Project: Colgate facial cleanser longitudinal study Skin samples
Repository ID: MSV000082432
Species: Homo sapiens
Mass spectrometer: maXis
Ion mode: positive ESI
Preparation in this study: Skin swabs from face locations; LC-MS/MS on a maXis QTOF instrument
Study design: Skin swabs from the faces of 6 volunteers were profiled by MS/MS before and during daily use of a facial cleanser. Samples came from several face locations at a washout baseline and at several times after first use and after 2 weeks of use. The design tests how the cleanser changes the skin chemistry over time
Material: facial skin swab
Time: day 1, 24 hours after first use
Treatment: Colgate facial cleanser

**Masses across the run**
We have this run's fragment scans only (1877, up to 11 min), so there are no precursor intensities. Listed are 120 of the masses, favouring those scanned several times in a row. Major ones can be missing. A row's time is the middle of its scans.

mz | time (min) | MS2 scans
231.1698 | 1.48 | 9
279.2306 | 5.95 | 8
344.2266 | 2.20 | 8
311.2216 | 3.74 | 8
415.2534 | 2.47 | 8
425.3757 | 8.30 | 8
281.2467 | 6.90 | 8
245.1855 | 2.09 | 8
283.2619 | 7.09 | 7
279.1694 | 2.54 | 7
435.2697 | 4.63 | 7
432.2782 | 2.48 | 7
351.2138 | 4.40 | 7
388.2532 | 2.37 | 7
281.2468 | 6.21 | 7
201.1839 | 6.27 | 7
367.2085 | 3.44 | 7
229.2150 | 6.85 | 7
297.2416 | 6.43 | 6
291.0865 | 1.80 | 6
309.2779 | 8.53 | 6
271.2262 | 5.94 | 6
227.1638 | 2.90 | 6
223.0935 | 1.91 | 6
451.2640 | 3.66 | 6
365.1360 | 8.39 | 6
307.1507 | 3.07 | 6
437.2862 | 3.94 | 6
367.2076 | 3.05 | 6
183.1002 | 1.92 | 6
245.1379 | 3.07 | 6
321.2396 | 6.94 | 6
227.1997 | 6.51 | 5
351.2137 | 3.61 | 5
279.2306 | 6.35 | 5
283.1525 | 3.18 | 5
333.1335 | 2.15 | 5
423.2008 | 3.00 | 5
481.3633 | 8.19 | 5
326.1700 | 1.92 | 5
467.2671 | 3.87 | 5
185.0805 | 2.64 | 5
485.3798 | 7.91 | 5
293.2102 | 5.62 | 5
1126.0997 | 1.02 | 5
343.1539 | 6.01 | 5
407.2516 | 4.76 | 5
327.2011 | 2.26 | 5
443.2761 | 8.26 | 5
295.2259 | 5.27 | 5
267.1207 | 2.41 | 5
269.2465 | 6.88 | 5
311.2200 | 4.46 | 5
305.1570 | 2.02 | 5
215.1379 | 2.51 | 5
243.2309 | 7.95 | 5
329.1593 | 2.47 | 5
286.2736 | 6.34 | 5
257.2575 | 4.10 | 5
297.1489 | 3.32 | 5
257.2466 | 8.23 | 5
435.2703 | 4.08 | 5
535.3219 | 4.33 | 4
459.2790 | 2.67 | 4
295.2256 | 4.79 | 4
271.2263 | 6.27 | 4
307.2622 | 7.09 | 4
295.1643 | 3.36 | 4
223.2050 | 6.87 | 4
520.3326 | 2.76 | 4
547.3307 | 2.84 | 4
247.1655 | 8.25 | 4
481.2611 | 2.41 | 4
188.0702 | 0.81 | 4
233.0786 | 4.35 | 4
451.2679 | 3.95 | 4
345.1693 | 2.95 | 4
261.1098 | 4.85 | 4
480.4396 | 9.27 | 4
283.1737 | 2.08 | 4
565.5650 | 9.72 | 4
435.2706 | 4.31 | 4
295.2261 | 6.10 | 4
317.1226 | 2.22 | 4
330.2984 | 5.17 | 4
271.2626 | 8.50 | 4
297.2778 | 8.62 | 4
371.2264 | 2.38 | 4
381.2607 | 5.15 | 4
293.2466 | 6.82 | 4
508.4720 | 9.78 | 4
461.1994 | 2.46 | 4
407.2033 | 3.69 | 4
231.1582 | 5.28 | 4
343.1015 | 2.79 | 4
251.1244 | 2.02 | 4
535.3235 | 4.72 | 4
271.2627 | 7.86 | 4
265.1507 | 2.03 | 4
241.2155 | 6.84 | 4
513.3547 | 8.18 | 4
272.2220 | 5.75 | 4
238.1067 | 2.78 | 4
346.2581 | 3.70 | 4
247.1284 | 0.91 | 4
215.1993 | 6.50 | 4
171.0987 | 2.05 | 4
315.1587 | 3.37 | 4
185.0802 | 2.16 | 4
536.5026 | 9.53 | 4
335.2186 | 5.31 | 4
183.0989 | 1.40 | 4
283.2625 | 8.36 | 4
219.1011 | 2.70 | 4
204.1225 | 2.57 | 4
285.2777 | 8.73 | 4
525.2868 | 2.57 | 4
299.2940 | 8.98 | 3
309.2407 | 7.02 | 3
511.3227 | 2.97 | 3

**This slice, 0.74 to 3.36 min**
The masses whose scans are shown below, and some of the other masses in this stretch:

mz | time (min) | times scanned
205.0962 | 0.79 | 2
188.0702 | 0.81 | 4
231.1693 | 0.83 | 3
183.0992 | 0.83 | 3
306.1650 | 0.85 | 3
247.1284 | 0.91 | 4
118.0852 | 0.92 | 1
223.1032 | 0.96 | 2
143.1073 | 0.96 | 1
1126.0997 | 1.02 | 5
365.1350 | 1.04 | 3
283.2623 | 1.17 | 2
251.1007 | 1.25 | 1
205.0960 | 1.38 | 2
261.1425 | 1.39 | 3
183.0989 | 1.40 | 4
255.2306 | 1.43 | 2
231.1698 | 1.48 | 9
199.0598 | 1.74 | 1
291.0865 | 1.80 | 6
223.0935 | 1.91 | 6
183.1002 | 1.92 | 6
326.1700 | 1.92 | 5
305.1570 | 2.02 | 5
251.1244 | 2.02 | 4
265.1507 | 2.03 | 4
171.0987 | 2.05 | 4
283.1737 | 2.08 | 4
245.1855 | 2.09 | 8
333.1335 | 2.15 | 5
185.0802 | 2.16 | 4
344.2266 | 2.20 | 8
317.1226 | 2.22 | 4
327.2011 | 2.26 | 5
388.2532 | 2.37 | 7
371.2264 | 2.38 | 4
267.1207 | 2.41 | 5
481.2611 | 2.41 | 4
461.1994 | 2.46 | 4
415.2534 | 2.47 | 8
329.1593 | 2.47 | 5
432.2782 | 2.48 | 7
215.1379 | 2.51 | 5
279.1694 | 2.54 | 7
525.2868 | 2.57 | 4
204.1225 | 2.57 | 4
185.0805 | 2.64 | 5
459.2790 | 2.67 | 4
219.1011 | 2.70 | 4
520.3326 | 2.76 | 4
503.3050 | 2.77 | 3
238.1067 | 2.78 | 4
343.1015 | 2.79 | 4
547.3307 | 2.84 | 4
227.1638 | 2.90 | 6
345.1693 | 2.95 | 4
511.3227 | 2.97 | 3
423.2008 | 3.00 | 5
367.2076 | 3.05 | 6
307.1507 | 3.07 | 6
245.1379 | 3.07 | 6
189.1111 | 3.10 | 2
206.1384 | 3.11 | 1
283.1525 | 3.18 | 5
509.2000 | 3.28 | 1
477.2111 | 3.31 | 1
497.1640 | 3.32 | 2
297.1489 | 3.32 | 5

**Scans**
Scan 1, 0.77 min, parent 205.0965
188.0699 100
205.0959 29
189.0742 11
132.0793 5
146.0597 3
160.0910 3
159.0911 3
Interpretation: [M+H]+ of C11H12N2O2, probably Tryptophan, NC(Cc1c[nH]c2ccccc12)C(=O)O. Likely class: Indoles and derivatives.
Assigned peaks: 205.0959 = precursor; 188.0699 = C11H10NO2+ loss of NH3
Ranked candidates for C11H12N2O2 [M+H]+: Tryptophan, NC(Cc1c[nH]c2ccccc12)C(=O)O (78%); other (22%)

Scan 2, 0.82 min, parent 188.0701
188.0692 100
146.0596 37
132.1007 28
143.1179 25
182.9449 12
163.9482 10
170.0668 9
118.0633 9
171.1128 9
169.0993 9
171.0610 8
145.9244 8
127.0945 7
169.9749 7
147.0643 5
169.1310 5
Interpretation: Appears at about the same time as scan 1, and the two masses fit one molecule, C11H12N2O2, as [M+H]+ there and [M+H-NH3]+ here. That would make the ion C11H10NO2+.

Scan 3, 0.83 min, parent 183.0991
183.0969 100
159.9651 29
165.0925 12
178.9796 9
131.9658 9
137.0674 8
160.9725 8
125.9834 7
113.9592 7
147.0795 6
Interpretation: Likely inorganic or metal-containing ion. This scan alone may not settle the call.

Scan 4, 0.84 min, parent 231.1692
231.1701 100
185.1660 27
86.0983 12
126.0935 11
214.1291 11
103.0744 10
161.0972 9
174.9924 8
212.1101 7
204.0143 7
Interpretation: Tentative composition C11H23N2O3+. This scan alone may not settle the call.

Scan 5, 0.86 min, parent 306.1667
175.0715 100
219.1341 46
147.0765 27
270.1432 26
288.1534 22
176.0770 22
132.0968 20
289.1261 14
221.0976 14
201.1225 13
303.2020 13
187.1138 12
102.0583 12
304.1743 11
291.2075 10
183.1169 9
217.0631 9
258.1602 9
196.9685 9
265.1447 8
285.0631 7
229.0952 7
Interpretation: Candidate ion formulas, none certain: C12H24N3O6+, score 0.09. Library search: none.

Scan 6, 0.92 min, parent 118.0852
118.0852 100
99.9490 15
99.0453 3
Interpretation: Ion formula C5H12NO2+; adduct and structure open. This scan alone may not settle the call.

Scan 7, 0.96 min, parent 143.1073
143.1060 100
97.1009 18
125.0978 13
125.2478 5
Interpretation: Tentative composition C8H15O2+.

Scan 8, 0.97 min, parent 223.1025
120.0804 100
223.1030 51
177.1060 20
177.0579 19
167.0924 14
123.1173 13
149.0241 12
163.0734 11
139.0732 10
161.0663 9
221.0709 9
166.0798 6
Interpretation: Small ions: 120.0804 C8H10N+. Possible markers: 120.0804 (phenylalanine immonium). No confident formula. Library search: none.

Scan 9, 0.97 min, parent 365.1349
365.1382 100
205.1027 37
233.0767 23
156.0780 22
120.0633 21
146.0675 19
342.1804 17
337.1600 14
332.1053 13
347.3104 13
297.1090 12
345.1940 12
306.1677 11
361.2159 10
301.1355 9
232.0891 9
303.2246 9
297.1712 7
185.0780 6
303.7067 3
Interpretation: Tentative composition C20H22NaO5+. This ion alone may not settle the call.

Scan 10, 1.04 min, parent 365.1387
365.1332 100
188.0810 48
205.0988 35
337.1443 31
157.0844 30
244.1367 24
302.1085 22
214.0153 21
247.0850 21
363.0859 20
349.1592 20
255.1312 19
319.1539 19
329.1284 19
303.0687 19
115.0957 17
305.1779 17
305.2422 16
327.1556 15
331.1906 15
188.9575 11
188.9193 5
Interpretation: Tentative composition C20H22NaO5+. This ion alone may not settle the call. Much of the strong signal is not assigned to this ion.

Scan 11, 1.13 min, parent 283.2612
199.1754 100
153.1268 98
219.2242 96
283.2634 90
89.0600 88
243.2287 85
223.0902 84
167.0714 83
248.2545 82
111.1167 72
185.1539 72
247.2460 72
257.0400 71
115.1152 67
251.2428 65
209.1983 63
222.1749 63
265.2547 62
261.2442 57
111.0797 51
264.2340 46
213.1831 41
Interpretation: Tentative composition C18H35O2+. This scan alone may not settle the call.

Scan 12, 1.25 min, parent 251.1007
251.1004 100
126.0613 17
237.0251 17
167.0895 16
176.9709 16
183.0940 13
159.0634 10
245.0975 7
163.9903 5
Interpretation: Ion formula C10H16N2NaO4+; adduct and structure open. This ion alone may not settle the call.

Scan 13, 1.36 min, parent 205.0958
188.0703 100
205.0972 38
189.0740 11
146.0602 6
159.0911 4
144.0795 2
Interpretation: [M+H]+ of C11H12N2O2, probably Tryptophan, NC(Cc1c[nH]c2ccccc12)C(=O)O. Likely class: Indoles and derivatives.
Assigned peaks: 205.0972 = precursor; 188.0703 = C11H10NO2+ loss of NH3; 159.0911 = C10H11N2+ tryptophan immonium; 146.0602 = C9H8NO+ loss of C2H5NO
Ranked candidates for C11H12N2O2 [M+H]+: Tryptophan, NC(Cc1c[nH]c2ccccc12)C(=O)O (78%); other (22%)

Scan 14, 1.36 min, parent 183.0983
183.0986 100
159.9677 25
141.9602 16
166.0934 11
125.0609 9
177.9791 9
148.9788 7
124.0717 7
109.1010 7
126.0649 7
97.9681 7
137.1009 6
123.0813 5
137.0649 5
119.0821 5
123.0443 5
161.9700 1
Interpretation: Tentative composition C6H11N6O+. This scan alone may not settle the call.

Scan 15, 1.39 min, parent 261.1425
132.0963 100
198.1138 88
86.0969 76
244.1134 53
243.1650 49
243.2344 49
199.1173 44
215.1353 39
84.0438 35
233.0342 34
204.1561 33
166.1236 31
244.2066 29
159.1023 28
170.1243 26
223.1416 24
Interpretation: Small ions: 86.0969 C5H12N+. Possible markers: 86.0969 (leucine or isoleucine immonium). Candidate ion formulas, none certain: C15H21N2S+, score 0.29. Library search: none.

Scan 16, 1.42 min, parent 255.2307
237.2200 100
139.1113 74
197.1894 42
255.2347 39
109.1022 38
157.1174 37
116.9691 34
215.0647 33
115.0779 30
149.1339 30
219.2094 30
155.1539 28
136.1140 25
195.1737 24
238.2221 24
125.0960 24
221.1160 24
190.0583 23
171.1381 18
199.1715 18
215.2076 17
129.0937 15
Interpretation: Ion formula C16H31O2+; adduct and structure open.

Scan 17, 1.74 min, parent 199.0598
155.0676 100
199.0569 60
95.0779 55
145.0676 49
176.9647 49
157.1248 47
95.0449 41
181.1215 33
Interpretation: Tentative composition C9H11O5+.

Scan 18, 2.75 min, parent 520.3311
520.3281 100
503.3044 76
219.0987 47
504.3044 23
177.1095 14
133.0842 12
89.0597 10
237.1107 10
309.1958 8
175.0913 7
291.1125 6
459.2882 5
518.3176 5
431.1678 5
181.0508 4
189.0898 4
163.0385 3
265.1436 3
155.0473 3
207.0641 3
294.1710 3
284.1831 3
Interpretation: Ion formula C22H50NO12+; adduct and structure open.
Assigned peaks: 520.3281 = precursor; 504.3044 = C21H46NO12+ loss of CH4; 503.3044 = C22H47O12+ loss of NH3; 265.1436 = C15H21O4+; 237.1107 = C13H17O4+; 207.0641 = C11H11O4+; 189.0898 = C12H13O2+; 181.0508 = C9H9O4+; 163.0385 = C9H7O3+; 89.0597 = C4H9O2+

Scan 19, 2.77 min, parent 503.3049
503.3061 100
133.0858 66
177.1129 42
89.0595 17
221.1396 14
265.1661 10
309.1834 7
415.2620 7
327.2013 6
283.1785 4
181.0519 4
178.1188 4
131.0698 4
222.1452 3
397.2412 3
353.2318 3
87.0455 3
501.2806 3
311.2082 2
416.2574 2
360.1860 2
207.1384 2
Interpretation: [M+H]+ of C22H46O12. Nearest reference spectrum undecaethylene glycol, OCCOCCOCCOCCOCCOCCOCCOCCOCCOCCOCCO; the fit is partial, so an isomer is as likely.
Assigned peaks: 503.3061 = precursor; 327.2013 = C14H31O8+; 265.1661 = C12H25O6+; 221.1396 = C10H21O5+; 177.1129 = C8H17O4+; 133.0858 = C6H13O3+; 131.0698 = C6H11O3+; 89.0595 = C4H9O2+

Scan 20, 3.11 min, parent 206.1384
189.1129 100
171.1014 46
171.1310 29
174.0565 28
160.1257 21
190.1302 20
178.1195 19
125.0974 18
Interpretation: Ion formula C9H20NO4+; adduct and structure open.
Assigned peaks: 189.1129 = C9H17O4+ loss of NH3; 171.1014 = C9H15O3+ loss of H2O + NH3
Ranked candidates for C9H16O4 [M+NH4]+: Azelaic acid, O=C(O)CCCCCCCC(=O)O (21%); other (79%)

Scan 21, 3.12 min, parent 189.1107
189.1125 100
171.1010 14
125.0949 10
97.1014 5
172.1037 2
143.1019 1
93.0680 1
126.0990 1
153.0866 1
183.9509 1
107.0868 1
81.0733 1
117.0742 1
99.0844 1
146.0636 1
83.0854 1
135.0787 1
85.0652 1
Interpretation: [M+H]+, C9H16O4, O=C(O)CCCCCCCC(=O)O, Azelaic acid [level 2].
Assigned peaks: 189.1125 = precursor; 171.1010 = C9H15O3+ loss of H2O; 125.0949 = C8H13O+ loss of CH2O2 + H2O; 97.1014 = C7H13+ loss of C2H4O4; 85.0652 = C5H9O+; 83.0854 = C6H11+

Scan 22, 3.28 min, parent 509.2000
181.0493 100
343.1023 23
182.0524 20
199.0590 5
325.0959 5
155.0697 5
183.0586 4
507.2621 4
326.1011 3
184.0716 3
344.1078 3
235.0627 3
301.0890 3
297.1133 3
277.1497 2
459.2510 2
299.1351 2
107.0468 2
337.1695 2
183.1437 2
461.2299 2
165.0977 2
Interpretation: Ion C25H33O11+, likely [M+H]+ of C25H32O11; structure open.
Assigned peaks: 343.1023 = C15H19O9+; 199.0590 = C9H11O5+; 181.0493 = C9H9O4+; 155.0697 = C8H11O3+

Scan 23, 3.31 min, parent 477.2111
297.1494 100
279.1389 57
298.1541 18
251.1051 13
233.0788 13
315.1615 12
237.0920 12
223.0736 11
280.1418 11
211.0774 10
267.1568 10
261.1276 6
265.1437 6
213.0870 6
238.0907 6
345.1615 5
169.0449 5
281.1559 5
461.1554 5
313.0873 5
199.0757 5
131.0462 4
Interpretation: Ion C25H33O9+, likely [M+H]+ of C25H32O9; structure open.
Assigned peaks: 297.1494 = C19H21O3+; 279.1389 = C19H19O2+; 267.1568 = C15H23O4+; 265.1437 = C15H21O4+; 261.1276 = C19H17O+; 251.1051 = C17H15O2+; 237.0920 = C16H13O2+; 233.0788 = C13H13O4+; 223.0736 = C15H11O2+; 199.0757 = C13H11O2+

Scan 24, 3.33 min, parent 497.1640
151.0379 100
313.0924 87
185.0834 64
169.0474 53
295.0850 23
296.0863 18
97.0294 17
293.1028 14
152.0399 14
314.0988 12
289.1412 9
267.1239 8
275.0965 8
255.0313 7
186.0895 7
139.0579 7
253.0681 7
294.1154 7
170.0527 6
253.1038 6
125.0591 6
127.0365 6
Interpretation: Ion C23H29O12+, likely [M+H]+ of C23H28O12; structure open.
Assigned peaks: 313.0924 = C14H17O8+; 293.1028 = C15H17O6+; 289.1412 = C17H21O4+; 275.0965 = C8H19O10+; 267.1239 = C14H19O5+; 151.0379 = C8H7O3+; 125.0591 = C7H9O2+; 97.0294 = C5H5O2+
Ranked candidates for C23H28O12 [M+H]+: COc1cc(C(=O)OCC2OC(Oc3cc(OC)c(OC)c(OC)c3)C(O)C(O)C2O)ccc1O (44%); other (56%)

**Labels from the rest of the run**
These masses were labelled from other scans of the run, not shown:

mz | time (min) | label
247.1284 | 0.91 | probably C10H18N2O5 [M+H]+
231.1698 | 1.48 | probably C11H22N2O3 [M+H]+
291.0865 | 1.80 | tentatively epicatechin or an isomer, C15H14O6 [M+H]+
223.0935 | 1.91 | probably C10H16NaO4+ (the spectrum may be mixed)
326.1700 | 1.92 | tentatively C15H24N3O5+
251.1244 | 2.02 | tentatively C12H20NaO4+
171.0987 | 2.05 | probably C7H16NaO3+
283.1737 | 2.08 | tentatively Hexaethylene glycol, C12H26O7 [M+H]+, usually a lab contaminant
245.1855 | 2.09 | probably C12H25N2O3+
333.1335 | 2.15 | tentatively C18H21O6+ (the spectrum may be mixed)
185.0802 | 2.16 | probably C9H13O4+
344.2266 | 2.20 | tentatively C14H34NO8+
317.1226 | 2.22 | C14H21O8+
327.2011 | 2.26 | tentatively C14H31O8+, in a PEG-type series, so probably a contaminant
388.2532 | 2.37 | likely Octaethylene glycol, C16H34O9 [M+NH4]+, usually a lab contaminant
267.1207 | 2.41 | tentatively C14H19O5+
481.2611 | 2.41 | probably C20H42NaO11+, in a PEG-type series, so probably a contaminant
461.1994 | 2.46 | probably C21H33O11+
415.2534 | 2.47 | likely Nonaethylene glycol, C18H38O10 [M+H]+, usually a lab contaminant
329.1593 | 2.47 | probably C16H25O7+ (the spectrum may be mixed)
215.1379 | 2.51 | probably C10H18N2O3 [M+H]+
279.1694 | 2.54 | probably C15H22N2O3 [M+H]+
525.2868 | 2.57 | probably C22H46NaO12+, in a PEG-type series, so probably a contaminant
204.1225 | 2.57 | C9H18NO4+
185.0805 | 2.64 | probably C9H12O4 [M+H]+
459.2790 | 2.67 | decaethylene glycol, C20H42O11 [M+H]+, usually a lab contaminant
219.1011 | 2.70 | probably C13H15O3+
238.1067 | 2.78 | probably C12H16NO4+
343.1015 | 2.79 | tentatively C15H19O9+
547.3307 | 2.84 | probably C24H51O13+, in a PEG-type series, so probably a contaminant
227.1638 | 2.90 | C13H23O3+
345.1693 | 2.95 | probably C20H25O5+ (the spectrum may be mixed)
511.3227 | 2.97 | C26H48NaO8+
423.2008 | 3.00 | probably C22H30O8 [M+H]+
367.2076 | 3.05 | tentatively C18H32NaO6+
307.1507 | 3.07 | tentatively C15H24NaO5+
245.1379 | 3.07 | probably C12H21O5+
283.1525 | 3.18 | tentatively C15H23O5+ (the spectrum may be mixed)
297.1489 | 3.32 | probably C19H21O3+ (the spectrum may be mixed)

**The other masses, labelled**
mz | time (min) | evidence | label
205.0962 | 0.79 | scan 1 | likely Tryptophan, C11H12N2O2 [M+H]+
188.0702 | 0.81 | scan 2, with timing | probably [M+H-NH3]+ of the molecule that gives 205.0962 (likely Tryptophan)
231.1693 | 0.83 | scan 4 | tentatively C11H23N2O3+
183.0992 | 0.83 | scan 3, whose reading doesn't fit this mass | not assigned
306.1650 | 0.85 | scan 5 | not assigned
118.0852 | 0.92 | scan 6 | probably C5H12NO2+
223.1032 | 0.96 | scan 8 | not assigned
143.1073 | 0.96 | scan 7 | tentatively C8H15O2+
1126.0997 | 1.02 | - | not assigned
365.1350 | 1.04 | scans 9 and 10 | tentatively C20H22NaO5+
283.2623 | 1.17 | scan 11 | tentatively C18H35O2+
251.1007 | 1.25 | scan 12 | probably C10H16N2NaO4+
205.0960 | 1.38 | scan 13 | likely Tryptophan, C11H12N2O2 [M+H]+
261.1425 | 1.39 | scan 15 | not assigned
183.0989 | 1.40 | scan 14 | tentatively C6H11N6O+
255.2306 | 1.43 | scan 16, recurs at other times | probably C16H31O2+ (perhaps background, or a peak's tail)
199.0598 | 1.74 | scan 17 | tentatively C9H11O5+
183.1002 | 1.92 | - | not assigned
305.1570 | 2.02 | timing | probably [M+Na]+ of the molecule that gives 283.1737 (tentatively Hexaethylene glycol), usually a lab contaminant
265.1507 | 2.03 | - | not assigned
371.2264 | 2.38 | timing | probably [M+H]+ of the molecule that gives 388.2532 (likely Octaethylene glycol), usually a lab contaminant
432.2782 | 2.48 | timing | probably [M+NH4]+ of the molecule that gives 415.2534 (likely Nonaethylene glycol), usually a lab contaminant
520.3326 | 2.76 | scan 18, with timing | probably [M+NH4]+ of the molecule that gives 503.3050 (tentatively undecaethylene glycol or an isomer), usually a lab contaminant
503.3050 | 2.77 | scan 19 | tentatively undecaethylene glycol or an isomer, C22H46O12 [M+H]+, usually a lab contaminant
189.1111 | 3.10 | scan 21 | putatively Azelaic acid, C9H16O4 [M+H]+
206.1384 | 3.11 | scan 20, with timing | probably [M+NH4]+ of the molecule that gives 189.1111 (putatively Azelaic acid)
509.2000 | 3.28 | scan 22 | probably C25H32O11 [M+H]+
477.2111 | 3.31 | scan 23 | probably C25H32O9 [M+H]+
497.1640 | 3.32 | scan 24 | probably C23H28O12 [M+H]+

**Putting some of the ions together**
- At 0.79 min, 2 masses probably come from one molecule, likely Tryptophan (C11H12N2O2): 205.0962 [M+H]+ and 188.0702 [M+H-NH3]+.
- At 2.08 min, 2 masses probably come from one molecule, tentatively Hexaethylene glycol (C12H26O7), usually a lab contaminant: 283.1737 [M+H]+ and 305.1570 [M+Na]+.
- At 2.37 min, 2 masses probably come from one molecule, likely Octaethylene glycol (C16H34O9), usually a lab contaminant: 388.2532 [M+NH4]+ and 371.2264 [M+H]+.
- At 2.47 min, 2 masses probably come from one molecule, likely Nonaethylene glycol (C18H38O10), usually a lab contaminant: 415.2534 [M+H]+ and 432.2782 [M+NH4]+.
- At 2.77 min, 2 masses probably come from one molecule, tentatively undecaethylene glycol or an isomer (C22H46O12), usually a lab contaminant: 503.3050 [M+H]+ and 520.3326 [M+NH4]+.
- At 3.10 min, 2 masses probably come from one molecule, putatively Azelaic acid (C9H16O4): 189.1111 [M+H]+ and 206.1384 [M+NH4]+.